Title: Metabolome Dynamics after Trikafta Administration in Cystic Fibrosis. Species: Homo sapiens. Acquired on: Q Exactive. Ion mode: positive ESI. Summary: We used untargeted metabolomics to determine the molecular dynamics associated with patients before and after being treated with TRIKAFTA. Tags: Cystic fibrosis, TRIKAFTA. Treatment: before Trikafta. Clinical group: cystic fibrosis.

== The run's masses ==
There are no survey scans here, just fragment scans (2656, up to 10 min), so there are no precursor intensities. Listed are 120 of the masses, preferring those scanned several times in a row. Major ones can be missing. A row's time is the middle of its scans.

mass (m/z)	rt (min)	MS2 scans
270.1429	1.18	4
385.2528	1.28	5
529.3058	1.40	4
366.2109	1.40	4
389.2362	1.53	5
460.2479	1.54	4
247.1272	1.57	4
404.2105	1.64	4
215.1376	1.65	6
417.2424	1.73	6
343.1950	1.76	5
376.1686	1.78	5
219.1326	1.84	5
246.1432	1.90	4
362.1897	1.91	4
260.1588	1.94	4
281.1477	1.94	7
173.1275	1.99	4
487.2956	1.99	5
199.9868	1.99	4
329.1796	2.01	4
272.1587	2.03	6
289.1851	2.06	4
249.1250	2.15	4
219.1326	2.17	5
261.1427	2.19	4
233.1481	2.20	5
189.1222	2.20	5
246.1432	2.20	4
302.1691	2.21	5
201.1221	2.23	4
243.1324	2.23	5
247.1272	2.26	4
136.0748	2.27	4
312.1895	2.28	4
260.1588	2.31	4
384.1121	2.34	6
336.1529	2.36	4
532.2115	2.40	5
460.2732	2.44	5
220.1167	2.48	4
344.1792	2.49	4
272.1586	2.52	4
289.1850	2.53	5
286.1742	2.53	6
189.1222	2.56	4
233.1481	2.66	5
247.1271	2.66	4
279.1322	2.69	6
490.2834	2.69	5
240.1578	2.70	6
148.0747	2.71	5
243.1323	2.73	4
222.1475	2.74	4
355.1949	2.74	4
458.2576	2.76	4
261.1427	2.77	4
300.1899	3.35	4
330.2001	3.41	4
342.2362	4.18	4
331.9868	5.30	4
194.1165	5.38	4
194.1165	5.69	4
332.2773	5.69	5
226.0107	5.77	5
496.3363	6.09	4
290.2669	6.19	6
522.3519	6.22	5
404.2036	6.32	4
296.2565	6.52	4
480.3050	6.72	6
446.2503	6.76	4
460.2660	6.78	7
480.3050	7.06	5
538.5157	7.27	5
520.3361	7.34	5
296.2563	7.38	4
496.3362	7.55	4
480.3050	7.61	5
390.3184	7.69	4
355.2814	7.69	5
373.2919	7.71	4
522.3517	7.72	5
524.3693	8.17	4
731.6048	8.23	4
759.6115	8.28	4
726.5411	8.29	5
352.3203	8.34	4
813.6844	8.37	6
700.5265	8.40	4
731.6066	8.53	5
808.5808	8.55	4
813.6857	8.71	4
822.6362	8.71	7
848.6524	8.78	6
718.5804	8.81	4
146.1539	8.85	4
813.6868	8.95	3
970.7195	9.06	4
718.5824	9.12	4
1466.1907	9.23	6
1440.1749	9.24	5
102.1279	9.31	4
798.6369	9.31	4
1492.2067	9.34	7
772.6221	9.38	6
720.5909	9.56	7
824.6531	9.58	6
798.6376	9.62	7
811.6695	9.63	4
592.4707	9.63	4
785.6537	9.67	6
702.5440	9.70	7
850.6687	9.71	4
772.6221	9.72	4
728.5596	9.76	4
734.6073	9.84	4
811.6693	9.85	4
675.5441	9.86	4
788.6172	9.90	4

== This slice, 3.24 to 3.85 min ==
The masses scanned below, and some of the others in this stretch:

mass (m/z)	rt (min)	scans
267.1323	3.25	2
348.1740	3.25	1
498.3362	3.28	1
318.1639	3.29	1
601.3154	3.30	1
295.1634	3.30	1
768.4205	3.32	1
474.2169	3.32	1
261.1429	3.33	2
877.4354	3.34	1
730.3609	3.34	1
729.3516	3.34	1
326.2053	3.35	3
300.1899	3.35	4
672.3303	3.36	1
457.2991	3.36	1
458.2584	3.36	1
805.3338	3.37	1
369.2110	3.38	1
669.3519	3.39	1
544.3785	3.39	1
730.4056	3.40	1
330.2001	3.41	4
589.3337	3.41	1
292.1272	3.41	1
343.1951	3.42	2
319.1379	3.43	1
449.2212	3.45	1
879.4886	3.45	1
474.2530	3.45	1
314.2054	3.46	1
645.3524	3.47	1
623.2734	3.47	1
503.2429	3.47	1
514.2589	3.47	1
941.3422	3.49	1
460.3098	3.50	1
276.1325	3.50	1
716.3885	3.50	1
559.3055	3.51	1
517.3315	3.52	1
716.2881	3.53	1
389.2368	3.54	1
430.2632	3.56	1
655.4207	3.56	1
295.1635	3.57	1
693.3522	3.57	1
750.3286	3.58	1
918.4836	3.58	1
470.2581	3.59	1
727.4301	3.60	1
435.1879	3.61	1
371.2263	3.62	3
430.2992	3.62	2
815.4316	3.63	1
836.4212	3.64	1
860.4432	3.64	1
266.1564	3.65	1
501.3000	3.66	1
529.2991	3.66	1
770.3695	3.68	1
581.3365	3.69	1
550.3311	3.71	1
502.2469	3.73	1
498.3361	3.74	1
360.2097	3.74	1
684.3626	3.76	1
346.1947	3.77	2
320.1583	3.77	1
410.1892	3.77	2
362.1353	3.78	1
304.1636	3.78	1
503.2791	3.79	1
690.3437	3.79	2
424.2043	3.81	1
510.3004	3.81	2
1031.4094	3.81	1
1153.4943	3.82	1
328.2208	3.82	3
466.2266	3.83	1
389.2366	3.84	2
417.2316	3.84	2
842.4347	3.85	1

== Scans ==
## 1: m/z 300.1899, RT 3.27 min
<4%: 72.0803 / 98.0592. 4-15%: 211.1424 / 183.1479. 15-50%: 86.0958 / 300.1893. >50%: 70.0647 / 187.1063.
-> Ion C14H26N3O4+, likely [M+H]+ of C14H25N3O4; structure open. Class: Carboxylic acids and derivatives.
Ranked candidates for C14H25N3O4 [M+H]+:
Ile-Pro-Ala, CCC(C)C(N)C(=O)N1CCCC1C(=O)NC(C)C(=O)O (0.16)
Leu-Pro-Ala, CC(C)CC(N)C(=O)N1CCCC1C(=O)NC(C)C(=O)O (0.11)
other (0.73)
Fragment ions:
70.0647: C4H8N+
86.0958: C5H12N+
183.1479: C10H19N2O+
187.1063: C8H15N2O3+
211.1424: C11H19N2O2+ (C3H7NO2 lost)
300.1893: precursor

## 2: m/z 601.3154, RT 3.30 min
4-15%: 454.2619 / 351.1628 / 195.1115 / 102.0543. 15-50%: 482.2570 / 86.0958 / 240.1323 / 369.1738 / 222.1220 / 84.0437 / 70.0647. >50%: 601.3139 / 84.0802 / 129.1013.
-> Ion C26H45N6O10+, likely [M+H]+ of C26H44N6O10; structure open. Class: Polypeptides.
Ranked candidates for C26H44N6O10 [M+H]+:
CCC(C)C(NC(=O)C(CCC(=O)O)NC(=O)C(CCCCN)NC(=O)C1CCC(=O)N1)C(=O)NC(C(=O)O)C(C)O (in silico) (0.12)
other (0.88)
Fragment ions:
70.0647: C4H8N+
84.0437: C4H6NO+
84.0802: C5H10N+
86.0958: C5H12N+
102.0543: C4H8NO2+
129.1013: C6H13N2O+
195.1115: C10H15N2O2+
222.1220: C11H16N3O2+
240.1323: C11H18N3O3+
482.2570: C22H36N5O7+
601.3139: precursor

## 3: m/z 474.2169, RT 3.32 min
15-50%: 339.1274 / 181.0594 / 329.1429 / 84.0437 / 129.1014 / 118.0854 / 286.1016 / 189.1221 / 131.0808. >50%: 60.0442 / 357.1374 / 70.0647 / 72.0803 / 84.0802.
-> By mass alone: 131.0808 C5H11N2O2+, 129.1014 C6H13N2O+, 118.0854 C5H12NO2+, 84.0802 C5H10N+, 84.0437 C4H6NO+, 72.0803 C4H10N+, 70.0647 C4H8N+, 60.0442 C2H6NO+. Commonly read as 84.0802 (lysine or pipecolate immonium), 84.0437 (glutamate or glutamine fragment), 70.0647 (proline immonium), though other structures fit. Tentative formulas, best first: C19H32N5O9+, score 0.39. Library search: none.

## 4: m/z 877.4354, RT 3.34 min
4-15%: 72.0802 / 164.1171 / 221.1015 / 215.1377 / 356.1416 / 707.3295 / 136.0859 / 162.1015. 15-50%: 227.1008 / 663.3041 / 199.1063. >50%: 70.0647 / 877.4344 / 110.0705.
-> By mass alone: 136.0859 C7H10N3+, 110.0705 C5H8N3+, 72.0802 C4H10N+, 70.0647 C4H8N+. Commonly read as 110.0705 (histidine immonium), 70.0647 (proline immonium), though other structures fit. Formula: undetermined. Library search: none.

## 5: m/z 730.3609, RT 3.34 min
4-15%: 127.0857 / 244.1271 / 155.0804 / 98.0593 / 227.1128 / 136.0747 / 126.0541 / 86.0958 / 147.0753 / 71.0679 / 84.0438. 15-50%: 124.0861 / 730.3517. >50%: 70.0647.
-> By mass alone: 155.0804 C7H11N2O2+, 147.0753 C5H11N2O3+, 136.0747 C8H10NO+, 127.0857 C6H11N2O+, 126.0541 C6H8NO2+, 124.0861 C6H10N3+, 98.0593 C5H8NO+, 86.0958 C5H12N+, 84.0438 C4H6NO+, 70.0647 C4H8N+. Commonly read as 70.0647 (proline immonium), though other structures fit. Formula: undetermined. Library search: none.

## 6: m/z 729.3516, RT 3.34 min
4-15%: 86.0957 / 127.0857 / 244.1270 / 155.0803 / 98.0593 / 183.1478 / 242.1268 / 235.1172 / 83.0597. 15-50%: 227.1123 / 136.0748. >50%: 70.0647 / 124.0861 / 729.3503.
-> Ion C34H49N8O10+, likely [M+H]+ of C34H48N8O10; structure open. Class: Polypeptides.
Fragment ions:
70.0647: C4H8N+
83.0597: C4H7N2+
86.0957: C5H12N+
98.0593: C5H8NO+
124.0861: C6H10N3+
127.0857: C6H11N2O+
136.0748: C8H10NO+
155.0803: C7H11N2O2+
183.1478: C10H19N2O+
227.1123: C9H15N4O3+
235.1172: C11H15N4O2+
242.1268: C14H16N3O+
244.1270: C10H18N3O4+
729.3503: precursor

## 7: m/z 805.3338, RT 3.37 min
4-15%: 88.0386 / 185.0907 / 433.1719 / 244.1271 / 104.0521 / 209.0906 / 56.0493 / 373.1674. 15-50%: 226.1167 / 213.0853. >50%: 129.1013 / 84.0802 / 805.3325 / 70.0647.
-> Ion C32H53N8O14S+, likely [M+H]+ of C32H52N8O14S; structure open.
Ranked candidates for C32H52N8O14S [M+H]+:
CSCCC(NC(=O)C(CC(=O)O)NC(=O)C1CCCN1C(=O)C(CCC(=O)O)NC(=O)C(CCCCN)NC(=O)C(N)CC(=O)O)C(=O)NC(C)C(=O)O (in silico) (0.07)
CSCCC(NC(=O)C(CC(=O)O)NC(=O)C1CCCN1C(=O)C(CCCCN)NC(=O)C(CC(=O)O)NC(=O)C(CO)NC(C)=O)C(=O)NC(C)C(=O)O (0.06)
other (0.87)
Fragment ions:
56.0493: C3H6N+
70.0647: C4H8N+
84.0802: C5H10N+
88.0386: C3H6NO2+
104.0521: C4H10NS+
129.1013: C6H13N2O+
226.1167: C10H16N3O3+
244.1271: C10H18N3O4+
805.3325: precursor

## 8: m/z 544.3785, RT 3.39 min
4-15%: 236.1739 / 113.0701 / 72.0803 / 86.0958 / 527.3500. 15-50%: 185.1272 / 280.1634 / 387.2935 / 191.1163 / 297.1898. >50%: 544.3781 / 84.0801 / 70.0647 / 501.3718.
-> Ion C25H50N7O6+, likely [M+H]+ of C25H49N7O6; structure open. Class: Carboxylic acids and derivatives.
Fragment ions:
70.0647: C4H8N+
72.0803: C4H10N+
84.0801: C5H10N+
86.0958: C5H12N+
113.0701: C5H9N2O+
185.1272: C9H17N2O2+
191.1163: C11H15N2O+
236.1739: C13H22N3O+
280.1634: C14H22N3O3+
297.1898: C14H25N4O3+
387.2935: C19H39N4O4+
501.3718: C24H49N6O5+ (HNCO lost)
527.3500: C25H47N6O6+ (NH3 lost)
544.3781: precursor

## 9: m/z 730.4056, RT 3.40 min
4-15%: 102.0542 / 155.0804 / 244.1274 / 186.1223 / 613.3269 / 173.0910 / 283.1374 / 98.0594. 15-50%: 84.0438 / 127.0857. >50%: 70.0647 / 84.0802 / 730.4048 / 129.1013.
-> By mass alone: 173.0910 C7H13N2O3+, 155.0804 C7H11N2O2+, 129.1013 C6H13N2O+, 127.0857 C6H11N2O+, 102.0542 C4H8NO2+, 98.0594 C5H8NO+, 84.0802 C5H10N+, 84.0438 C4H6NO+, 70.0647 C4H8N+. Commonly read as 84.0802 (lysine or pipecolate immonium), 84.0438 (glutamate or glutamine fragment), 70.0647 (proline immonium), though other structures fit. Formula: undetermined. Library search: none.

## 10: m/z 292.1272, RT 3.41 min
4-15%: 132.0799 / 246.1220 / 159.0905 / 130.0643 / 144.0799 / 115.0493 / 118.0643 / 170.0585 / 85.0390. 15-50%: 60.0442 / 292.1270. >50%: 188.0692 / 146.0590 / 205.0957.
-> Likely NC(CO)C(=O)NC(Cc1c[nH]c2ccccc12)C(=O)O or a close isomer (C14H17N3O4, [M+H]+). Class: Carboxylic acids and derivatives.
Fragment ions:
60.0442: C2H6NO+
85.0390: C3H5N2O+
115.0493: C4H7N2O2+
118.0643: C8H8N+
130.0643: C9H8N+
132.0799: C9H10N+
144.0799: C10H10N+
146.0590: C9H8NO+
159.0905: C10H11N2+
170.0585: C11H8NO+
188.0692: C11H10NO2+
205.0957: C11H13N2O2+ (C3H5NO2 lost)
246.1220: C13H16N3O2+ (CH2O2 lost)
292.1270: precursor

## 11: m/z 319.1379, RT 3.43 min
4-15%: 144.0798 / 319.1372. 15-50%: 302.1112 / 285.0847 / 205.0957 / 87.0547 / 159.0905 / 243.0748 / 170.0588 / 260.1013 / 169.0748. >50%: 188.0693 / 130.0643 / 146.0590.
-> Likely Asn-Trp, NC(=O)CC(N)C(=O)NC(Cc1c[nH]c2ccccc12)C(=O)O or a close isomer (C15H18N4O4, [M+H]+). Class: Carboxylic acids and derivatives.
Fragment ions:
87.0547: C3H7N2O+
130.0643: C9H8N+
144.0798: C10H10N+
146.0590: C9H8NO+
159.0905: C10H11N2+
169.0748: C11H9N2+
170.0588: C11H8NO+
188.0693: C11H10NO2+
205.0957: C11H13N2O2+
243.0748: C13H11N2O3+ (C2H8N2O lost)
260.1013: C13H14N3O3+ (C2H5NO lost)
302.1112: C15H16N3O4+ (NH3 lost)
319.1372: precursor

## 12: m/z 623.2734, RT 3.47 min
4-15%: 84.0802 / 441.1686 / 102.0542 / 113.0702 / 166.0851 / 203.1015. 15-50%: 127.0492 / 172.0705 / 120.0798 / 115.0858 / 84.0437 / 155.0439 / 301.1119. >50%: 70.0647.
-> Tentative formulas, best first: C25H43N4O14+, score 0.73. The first would be C25H42N4O14 as [M+H]+. Assuming C25H43N4O14+: peaks explained: 441.1686 C16H29N2O12+, 203.1015 C8H15N2O4+, 172.0705 C6H10N3O3+, 166.0851 C9H12NO2+, 155.0439 C6H7N2O3+, 127.0492 C5H7N2O2+, 120.0798 C8H10N+, 115.0858 C5H11N2O+, 113.0702 C5H9N2O+, 102.0542 C4H8NO2+, 84.0802 C5H10N+, 84.0437 C4H6NO+, 70.0647 C4H8N+. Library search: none.

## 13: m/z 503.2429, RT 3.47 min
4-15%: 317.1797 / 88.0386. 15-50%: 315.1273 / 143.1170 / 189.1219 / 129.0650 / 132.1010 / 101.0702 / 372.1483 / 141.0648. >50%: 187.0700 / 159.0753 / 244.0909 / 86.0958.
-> Ion C20H35N6O9+, likely [M+H]+ of C20H34N6O9; structure open.
Fragment ions:
86.0958: C5H12N+
88.0386: C3H6NO2+
101.0702: C4H9N2O+
129.0650: C5H9N2O2+
132.1010: C6H14NO2+
141.0648: C6H9N2O2+
143.1170: C7H15N2O+
159.0753: C6H11N2O3+
187.0700: C7H11N2O4+
189.1219: C8H17N2O3+
244.0909: C9H14N3O5+
315.1273: C12H19N4O6+
317.1797: C13H25N4O5+
372.1483: C14H22N5O7+

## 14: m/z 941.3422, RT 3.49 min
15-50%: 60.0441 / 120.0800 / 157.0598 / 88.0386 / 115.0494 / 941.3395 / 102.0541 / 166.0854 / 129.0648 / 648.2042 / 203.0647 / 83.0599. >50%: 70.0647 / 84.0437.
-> By mass alone: 157.0598 C6H9N2O3+, 129.0648 C5H9N2O2+, 120.0800 C8H10N+, 115.0494 C4H7N2O2+, 102.0541 C4H8NO2+, 88.0386 C3H6NO2+, 84.0437 C4H6NO+, 83.0599 C4H7N2+, 70.0647 C4H8N+, 60.0441 C2H6NO+. Commonly read as 120.0800 (phenylalanine immonium), 84.0437 (glutamate or glutamine fragment), 70.0647 (proline immonium), though other structures fit. Formula: undetermined. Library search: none.

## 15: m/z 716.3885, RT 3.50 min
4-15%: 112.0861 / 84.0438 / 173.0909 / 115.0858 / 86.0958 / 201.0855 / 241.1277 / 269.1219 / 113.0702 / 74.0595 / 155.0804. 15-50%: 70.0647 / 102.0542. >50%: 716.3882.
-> Ion C30H54N9O11+, likely [M+H]+ of C30H53N9O11; structure open.
Fragment ions:
70.0647: C4H8N+
74.0595: C3H8NO+
84.0438: C4H6NO+
86.0958: C5H12N+
102.0542: C4H8NO2+
112.0861: C5H10N3+
113.0702: C5H9N2O+
115.0858: C5H11N2O+
155.0804: C7H11N2O2+
173.0909: C7H13N2O3+
201.0855: C8H13N2O4+
716.3882: precursor

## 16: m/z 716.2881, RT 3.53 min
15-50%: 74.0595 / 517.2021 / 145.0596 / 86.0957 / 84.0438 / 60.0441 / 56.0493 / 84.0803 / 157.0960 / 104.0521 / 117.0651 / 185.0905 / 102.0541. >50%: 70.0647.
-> Ion formula probably C29H46N7O12S+. Another ion of the same compound would help confirm this.
Fragment ions:
56.0493: C3H6N+
60.0441: C2H6NO+
70.0647: C4H8N+
74.0595: C3H8NO+
84.0438: C4H6NO+
84.0803: C5H10N+
86.0957: C5H12N+
102.0541: C4H8NO2+
104.0521: C4H10NS+
117.0651: C4H9N2O2+
145.0596: C5H9N2O3+
157.0960: C7H13N2O2+
185.0905: C8H13N2O3+

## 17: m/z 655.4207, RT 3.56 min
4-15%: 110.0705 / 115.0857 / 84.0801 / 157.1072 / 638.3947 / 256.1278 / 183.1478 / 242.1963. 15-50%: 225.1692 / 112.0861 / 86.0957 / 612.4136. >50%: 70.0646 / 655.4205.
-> Precursor loses NH3 to 638.3947, HNCO to 612.4136. By mass alone: 157.1072 C6H13N4O+, 115.0857 C5H11N2O+, 112.0861 C5H10N3+, 110.0705 C5H8N3+, 86.0957 C5H12N+, 84.0801 C5H10N+, 70.0646 C4H8N+. Commonly read as 86.0957 (leucine or isoleucine immonium), 70.0646 (proline immonium), though other structures fit. Tentative formulas, best first: C37H59N4O4S+, score 0.11. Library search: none.

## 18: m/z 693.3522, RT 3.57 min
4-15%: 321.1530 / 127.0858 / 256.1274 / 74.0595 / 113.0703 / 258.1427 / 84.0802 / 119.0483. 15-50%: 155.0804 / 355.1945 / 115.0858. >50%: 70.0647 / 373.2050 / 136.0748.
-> Ion C31H49N8O10+, likely [M+H]+ of C31H48N8O10; structure open. Class: Carboxylic acids and derivatives.
Fragment ions:
70.0647: C4H8N+
74.0595: C3H8NO+
84.0802: C5H10N+
113.0703: C5H9N2O+
115.0858: C5H11N2O+
119.0483: C8H7O+
127.0858: C6H11N2O+
136.0748: C8H10NO+
155.0804: C7H11N2O2+
258.1427: C11H20N3O4+

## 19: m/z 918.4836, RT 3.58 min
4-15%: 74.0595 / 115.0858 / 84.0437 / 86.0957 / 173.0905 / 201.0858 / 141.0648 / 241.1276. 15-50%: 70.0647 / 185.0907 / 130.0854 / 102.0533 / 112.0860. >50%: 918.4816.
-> Ion formula probably C38H68N11O15+.
Fragment ions:
70.0647: C4H8N+
74.0595: C3H8NO+
84.0437: C4H6NO+
86.0957: C5H12N+
112.0860: C5H10N3+
115.0858: C5H11N2O+
130.0854: C6H12NO2+
141.0648: C6H9N2O2+
173.0905: C7H13N2O3+
185.0907: C8H13N2O3+
201.0858: C8H13N2O4+
918.4816: precursor

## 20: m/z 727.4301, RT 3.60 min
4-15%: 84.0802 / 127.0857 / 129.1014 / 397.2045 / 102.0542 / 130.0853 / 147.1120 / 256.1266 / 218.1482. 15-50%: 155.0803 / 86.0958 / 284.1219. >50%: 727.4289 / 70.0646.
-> By mass alone: 147.1120 C6H15N2O2+, 130.0853 C6H12NO2+, 129.1014 C6H13N2O+, 127.0857 C6H11N2O+, 102.0542 C4H8NO2+, 86.0958 C5H12N+, 84.0802 C5H10N+, 70.0646 C4H8N+. Commonly read as 86.0958 (leucine or isoleucine immonium), 70.0646 (proline immonium), though other structures fit. Formula: undetermined. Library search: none.

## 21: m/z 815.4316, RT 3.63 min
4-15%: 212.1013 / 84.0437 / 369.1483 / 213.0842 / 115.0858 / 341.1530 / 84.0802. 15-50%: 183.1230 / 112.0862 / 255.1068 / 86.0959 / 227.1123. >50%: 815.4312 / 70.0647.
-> Ion formula probably C33H59N12O12+.
Fragment ions:
70.0647: C4H8N+
84.0437: C4H6NO+
84.0802: C5H10N+
86.0959: C5H12N+
112.0862: C5H10N3+
115.0858: C5H11N2O+
183.1230: C8H15N4O+
212.1013: C9H14N3O3+
227.1123: C9H15N4O3+
815.4312: precursor

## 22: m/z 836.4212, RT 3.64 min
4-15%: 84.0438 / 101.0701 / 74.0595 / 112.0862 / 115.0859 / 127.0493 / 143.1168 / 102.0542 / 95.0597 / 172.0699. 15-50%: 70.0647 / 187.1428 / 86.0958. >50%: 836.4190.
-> By mass alone: 172.0699 C6H10N3O3+, 127.0493 C5H7N2O2+, 115.0859 C5H11N2O+, 102.0542 C4H8NO2+, 101.0701 C4H9N2O+, 95.0597 C5H7N2+, 86.0958 C5H12N+, 84.0438 C4H6NO+, 74.0595 C3H8NO+, 70.0647 C4H8N+. Commonly read as 86.0958 (leucine or isoleucine immonium), 84.0438 (glutamate or glutamine fragment), 70.0647 (proline immonium), though other structures fit. Formula: undetermined. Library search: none.

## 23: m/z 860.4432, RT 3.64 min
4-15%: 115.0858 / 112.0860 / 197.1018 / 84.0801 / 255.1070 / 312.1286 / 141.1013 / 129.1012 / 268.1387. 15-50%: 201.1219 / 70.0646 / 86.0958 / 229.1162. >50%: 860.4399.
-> Ion formula probably C40H62N9O12+. Another ion of the same compound would help confirm this.
Fragment ions:
70.0646: C4H8N+
84.0801: C5H10N+
86.0958: C5H12N+
112.0860: C5H10N3+
115.0858: C5H11N2O+
129.1012: C6H13N2O+
141.1013: C7H13N2O+
197.1018: C8H13N4O2+
201.1219: C9H17N2O3+
229.1162: C10H17N2O4+
268.1387: C11H18N5O3+
860.4399: precursor

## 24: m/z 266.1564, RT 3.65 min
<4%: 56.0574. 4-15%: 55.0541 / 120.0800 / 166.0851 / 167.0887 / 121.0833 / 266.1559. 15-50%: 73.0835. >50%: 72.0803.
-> Likely Valylphenylalanine, CC(C)C(N)C(=O)NC(Cc1ccccc1)C(=O)O or a close isomer (C14H20N2O3, [M+H]+). Class: Carboxylic acids and derivatives. The selected precursor is its M+1 isotope peak.

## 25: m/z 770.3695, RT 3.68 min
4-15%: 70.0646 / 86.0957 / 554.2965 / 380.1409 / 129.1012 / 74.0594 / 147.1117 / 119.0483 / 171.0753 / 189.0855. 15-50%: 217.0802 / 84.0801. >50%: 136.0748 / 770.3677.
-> Ion C34H56N7O11S+, likely [M+H]+ of C34H55N7O11S; structure open. Class: Polypeptides.
Fragment ions:
70.0646: C4H8N+
74.0594: C3H8NO+
84.0801: C5H10N+
86.0957: C5H12N+
119.0483: C8H7O+
129.1012: C6H13N2O+
136.0748: C8H10NO+
147.1117: C6H15N2O2+
171.0753: C7H11N2O3+
189.0855: C7H13N2O4+
217.0802: C8H13N2O5+
770.3677: precursor

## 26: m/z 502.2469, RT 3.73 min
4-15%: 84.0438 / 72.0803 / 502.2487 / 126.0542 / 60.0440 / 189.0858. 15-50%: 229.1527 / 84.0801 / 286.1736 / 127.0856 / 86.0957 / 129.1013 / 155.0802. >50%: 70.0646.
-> Ion C21H36N5O9+, likely [M+H]+ of C21H35N5O9; structure open. Class: Polypeptides.
Fragment ions:
60.0440: C2H6NO+
70.0646: C4H8N+
72.0803: C4H10N+
84.0438: C4H6NO+
84.0801: C5H10N+
86.0957: C5H12N+
126.0542: C6H8NO2+
127.0856: C6H11N2O+
129.1013: C6H13N2O+
155.0802: C7H11N2O2+
189.0858: C7H13N2O4+
229.1527: C11H21N2O3+
286.1736: C13H24N3O4+
502.2487: precursor

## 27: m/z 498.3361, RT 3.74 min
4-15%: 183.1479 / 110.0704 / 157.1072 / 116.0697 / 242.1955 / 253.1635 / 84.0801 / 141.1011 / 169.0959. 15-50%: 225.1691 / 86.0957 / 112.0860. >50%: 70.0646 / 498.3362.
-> Ion C23H44N7O5+, likely [M+H]+ of C23H43N7O5; structure open.
Ranked candidates for C23H43N7O5 [M+H]+:
CCC(C)C(NC(=O)C(N)CCCNC(=N)N)C(=O)NC(C(=O)N1CCCC1C(=O)O)C(C)CC (in silico) (0.04)
CCC(C)C(NC(=O)C(N)CCCNC(=N)N)C(=O)NC(CC(C)C)C(=O)N1CCCC1C(=O)O (in silico) (0.03)
CCC(C)C(NC(=O)C(CC(C)C)NC(=O)C(N)CCCNC(=N)N)C(=O)N1CCCC1C(=O)O (in silico) (0.03)
other (0.90)
Fragment ions:
70.0646: C4H8N+
84.0801: C5H10N+
86.0957: C5H12N+
110.0704: C5H8N3+
112.0860: C5H10N3+
116.0697: C5H10NO2+
141.1011: C7H13N2O+
157.1072: C6H13N4O+
169.0959: C8H13N2O2+
183.1479: C10H19N2O+
225.1691: C11H21N4O+
242.1955: C11H24N5O+
253.1635: C12H21N4O2+
498.3362: precursor

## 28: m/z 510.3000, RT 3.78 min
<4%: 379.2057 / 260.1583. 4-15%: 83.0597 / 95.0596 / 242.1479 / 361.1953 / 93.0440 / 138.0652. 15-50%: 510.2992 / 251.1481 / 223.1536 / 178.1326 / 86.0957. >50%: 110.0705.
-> Ion C23H40N7O6+, likely [M+H]+ of C23H39N7O6; structure open.
Fragment ions:
83.0597: C4H7N2+
86.0957: C5H12N+
93.0440: C5H5N2+
95.0596: C5H7N2+
110.0705: C5H8N3+
138.0652: C6H8N3O+
178.1326: C10H16N3+
242.1479: C11H20N3O3+
361.1953: C17H25N6O3+
510.2992: precursor

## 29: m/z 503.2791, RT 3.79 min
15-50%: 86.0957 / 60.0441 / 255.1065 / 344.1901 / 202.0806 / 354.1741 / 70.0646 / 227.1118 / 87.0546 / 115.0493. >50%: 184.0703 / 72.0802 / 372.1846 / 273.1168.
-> By mass alone: 115.0493 C4H7N2O2+, 87.0546 C3H7N2O+, 86.0957 C5H12N+, 72.0802 C4H10N+, 70.0646 C4H8N+, 60.0441 C2H6NO+. Commonly read as 70.0646 (proline immonium), though other structures fit. Formula: undetermined. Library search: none.

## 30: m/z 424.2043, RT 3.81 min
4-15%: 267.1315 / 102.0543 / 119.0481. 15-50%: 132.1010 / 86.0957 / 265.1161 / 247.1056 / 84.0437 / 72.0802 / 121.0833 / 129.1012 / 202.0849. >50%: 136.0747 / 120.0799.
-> [M+H]+ of C20H29N3O7; a weak lead is Glu-Leu-Tyr, CC(C)CC(NC(=O)C(N)CCC(=O)O)C(=O)NC(Cc1ccc(O)cc1)C(=O)O or something close to it. Class: Polypeptides.
Fragment ions:
72.0802: C4H10N+
84.0437: C4H6NO+
86.0957: C5H12N+
102.0543: C4H8NO2+
119.0481: C8H7O+
120.0799: C8H10N+
129.1012: C6H13N2O+
132.1010: C6H14NO2+
136.0747: C8H10NO+
202.0849: C12H12NO2+
247.1056: C13H15N2O3+
265.1161: C13H17N2O4+
267.1315: C13H19N2O4+

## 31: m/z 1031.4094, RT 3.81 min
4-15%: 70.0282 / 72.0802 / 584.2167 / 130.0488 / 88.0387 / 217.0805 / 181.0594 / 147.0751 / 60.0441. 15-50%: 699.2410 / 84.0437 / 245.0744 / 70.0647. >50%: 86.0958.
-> By mass alone: 147.0751 C5H11N2O3+, 130.0488 C5H8NO3+, 88.0387 C3H6NO2+, 86.0958 C5H12N+, 84.0437 C4H6NO+, 72.0802 C4H10N+, 70.0647 C4H8N+, 70.0282 C3H4NO+, 60.0441 C2H6NO+. Commonly read as 86.0958 (leucine or isoleucine immonium), 84.0437 (glutamate or glutamine fragment), 70.0647 (proline immonium), though other structures fit. Formula: undetermined. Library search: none.

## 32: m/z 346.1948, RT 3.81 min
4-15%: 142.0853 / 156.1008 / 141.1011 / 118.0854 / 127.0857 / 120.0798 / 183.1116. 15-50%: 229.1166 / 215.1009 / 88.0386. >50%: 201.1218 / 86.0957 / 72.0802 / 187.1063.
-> [M+H]+ of C15H27N3O6; a weak lead is Asp-Leu-Val, CC(C)CC(NC(=O)C(N)CC(=O)O)C(=O)NC(C(=O)O)C(C)C or something close to it.
Ranked candidates for C15H27N3O6 [M+H]+:
Asp-Leu-Val, CC(C)CC(NC(=O)C(N)CC(=O)O)C(=O)NC(C(=O)O)C(C)C (0.08)
Asp-Ile-Val, CCC(C)C(NC(=O)C(N)CC(=O)O)C(=O)NC(C(=O)O)C(C)C (0.07)
other (0.85)
Fragment ions:
72.0802: C4H10N+
86.0957: C5H12N+
88.0386: C3H6NO2+
118.0854: C5H12NO2+
120.0798: C8H10N+
127.0857: C6H11N2O+
141.1011: C7H13N2O+
142.0853: C7H12NO2+
156.1008: C8H14NO2+
183.1116: C9H15N2O2+
187.1063: C8H15N2O3+
201.1218: C9H17N2O3+
215.1009: C9H15N2O4+
229.1166: C10H17N2O4+

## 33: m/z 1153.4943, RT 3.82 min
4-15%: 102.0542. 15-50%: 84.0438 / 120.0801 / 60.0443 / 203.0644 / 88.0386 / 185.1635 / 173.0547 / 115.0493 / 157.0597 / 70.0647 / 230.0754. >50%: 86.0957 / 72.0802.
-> Ion formula probably C48H73N12O21+.
Fragment ions:
60.0443: C2H6NO+
70.0647: C4H8N+
72.0802: C4H10N+
84.0438: C4H6NO+
86.0957: C5H12N+
88.0386: C3H6NO2+
102.0542: C4H8NO2+
115.0493: C4H7N2O2+
120.0801: C8H10N+
157.0597: C6H9N2O3+
173.0547: C6H9N2O4+
185.1635: C10H21N2O+
203.0644: C7H11N2O5+
230.0754: C8H12N3O5+

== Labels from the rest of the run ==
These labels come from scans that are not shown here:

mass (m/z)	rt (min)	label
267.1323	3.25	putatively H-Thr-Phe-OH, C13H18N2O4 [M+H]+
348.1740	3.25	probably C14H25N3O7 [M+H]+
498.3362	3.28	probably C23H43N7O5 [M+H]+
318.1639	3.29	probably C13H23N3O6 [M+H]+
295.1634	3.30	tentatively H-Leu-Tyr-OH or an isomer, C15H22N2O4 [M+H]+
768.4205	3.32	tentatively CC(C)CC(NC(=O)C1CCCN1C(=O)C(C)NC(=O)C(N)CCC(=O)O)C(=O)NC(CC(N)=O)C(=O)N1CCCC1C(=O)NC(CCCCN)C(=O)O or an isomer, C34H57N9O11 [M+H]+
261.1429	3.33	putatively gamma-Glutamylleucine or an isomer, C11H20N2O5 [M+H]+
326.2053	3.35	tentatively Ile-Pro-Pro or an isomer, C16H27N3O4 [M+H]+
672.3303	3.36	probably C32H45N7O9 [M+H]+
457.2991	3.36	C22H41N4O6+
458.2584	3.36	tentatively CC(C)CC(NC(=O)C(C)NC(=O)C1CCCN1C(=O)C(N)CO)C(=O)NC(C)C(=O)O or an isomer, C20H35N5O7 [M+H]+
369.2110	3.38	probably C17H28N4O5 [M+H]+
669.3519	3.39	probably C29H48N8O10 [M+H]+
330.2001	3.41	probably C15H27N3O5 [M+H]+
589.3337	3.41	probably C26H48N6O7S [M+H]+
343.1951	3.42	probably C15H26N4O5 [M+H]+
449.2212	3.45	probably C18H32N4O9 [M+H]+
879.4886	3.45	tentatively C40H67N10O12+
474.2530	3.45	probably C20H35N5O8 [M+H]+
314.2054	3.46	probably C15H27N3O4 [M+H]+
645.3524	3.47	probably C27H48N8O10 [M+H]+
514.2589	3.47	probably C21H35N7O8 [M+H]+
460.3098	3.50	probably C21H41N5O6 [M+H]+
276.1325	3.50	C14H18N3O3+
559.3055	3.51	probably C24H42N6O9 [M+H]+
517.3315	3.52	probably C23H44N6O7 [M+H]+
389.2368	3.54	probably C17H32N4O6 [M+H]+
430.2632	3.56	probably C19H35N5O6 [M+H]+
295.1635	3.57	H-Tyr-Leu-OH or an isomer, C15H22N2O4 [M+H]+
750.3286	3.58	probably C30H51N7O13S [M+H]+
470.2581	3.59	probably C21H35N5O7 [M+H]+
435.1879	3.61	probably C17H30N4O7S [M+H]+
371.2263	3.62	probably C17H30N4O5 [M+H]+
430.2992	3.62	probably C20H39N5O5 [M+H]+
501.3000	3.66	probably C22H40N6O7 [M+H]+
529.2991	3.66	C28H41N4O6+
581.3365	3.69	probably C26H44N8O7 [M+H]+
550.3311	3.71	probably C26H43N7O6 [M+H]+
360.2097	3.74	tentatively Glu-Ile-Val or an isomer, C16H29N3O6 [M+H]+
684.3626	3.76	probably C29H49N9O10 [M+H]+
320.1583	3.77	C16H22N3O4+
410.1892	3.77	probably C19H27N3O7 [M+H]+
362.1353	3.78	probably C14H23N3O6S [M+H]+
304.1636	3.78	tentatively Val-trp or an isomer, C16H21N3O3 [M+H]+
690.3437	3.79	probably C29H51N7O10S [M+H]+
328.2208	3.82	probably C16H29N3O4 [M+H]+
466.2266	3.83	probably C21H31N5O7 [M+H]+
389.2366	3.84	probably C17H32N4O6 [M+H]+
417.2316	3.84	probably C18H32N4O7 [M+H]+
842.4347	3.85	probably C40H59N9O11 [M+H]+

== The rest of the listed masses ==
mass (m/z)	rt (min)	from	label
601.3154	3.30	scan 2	probably C26H44N6O10 [M+H]+
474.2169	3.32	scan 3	unknown
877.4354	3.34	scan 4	unknown
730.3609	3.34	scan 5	unknown
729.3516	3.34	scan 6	probably C34H48N8O10 [M+H]+
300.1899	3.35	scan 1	probably C14H25N3O4 [M+H]+
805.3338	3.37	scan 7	probably C32H52N8O14S [M+H]+
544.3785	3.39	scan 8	probably C25H49N7O6 [M+H]+
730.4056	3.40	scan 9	unknown
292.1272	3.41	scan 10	likely NC(CO)C(=O)NC(Cc1c[nH]c2ccccc12)C(=O)O or an isomer, C14H17N3O4 [M+H]+
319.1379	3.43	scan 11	likely Asn-Trp or an isomer, C15H18N4O4 [M+H]+
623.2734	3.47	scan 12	unknown
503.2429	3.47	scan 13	probably C20H34N6O9 [M+H]+
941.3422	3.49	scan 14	unknown
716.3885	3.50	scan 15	probably C30H53N9O11 [M+H]+
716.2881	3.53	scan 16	tentatively C29H46N7O12S+
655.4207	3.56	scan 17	unknown
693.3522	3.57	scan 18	probably C31H48N8O10 [M+H]+
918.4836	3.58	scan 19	tentatively C38H68N11O15+
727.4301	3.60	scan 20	unknown
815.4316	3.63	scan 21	tentatively C33H59N12O12+
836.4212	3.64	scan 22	unknown
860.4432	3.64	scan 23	tentatively C40H62N9O12+
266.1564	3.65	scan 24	perhaps an isotope peak of C14H21N2O3+
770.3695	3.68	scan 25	probably C34H55N7O11S [M+H]+
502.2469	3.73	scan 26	probably C21H35N5O9 [M+H]+
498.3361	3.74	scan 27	probably C23H43N7O5 [M+H]+
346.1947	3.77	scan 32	tentatively Asp-Leu-Val or an isomer, C15H27N3O6 [M+H]+
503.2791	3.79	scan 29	unknown
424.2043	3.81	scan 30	tentatively Glu-Leu-Tyr or an isomer, C20H29N3O7 [M+H]+
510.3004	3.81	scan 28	probably C23H39N7O6 [M+H]+
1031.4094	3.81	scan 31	unknown
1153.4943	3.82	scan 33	tentatively C48H73N12O21+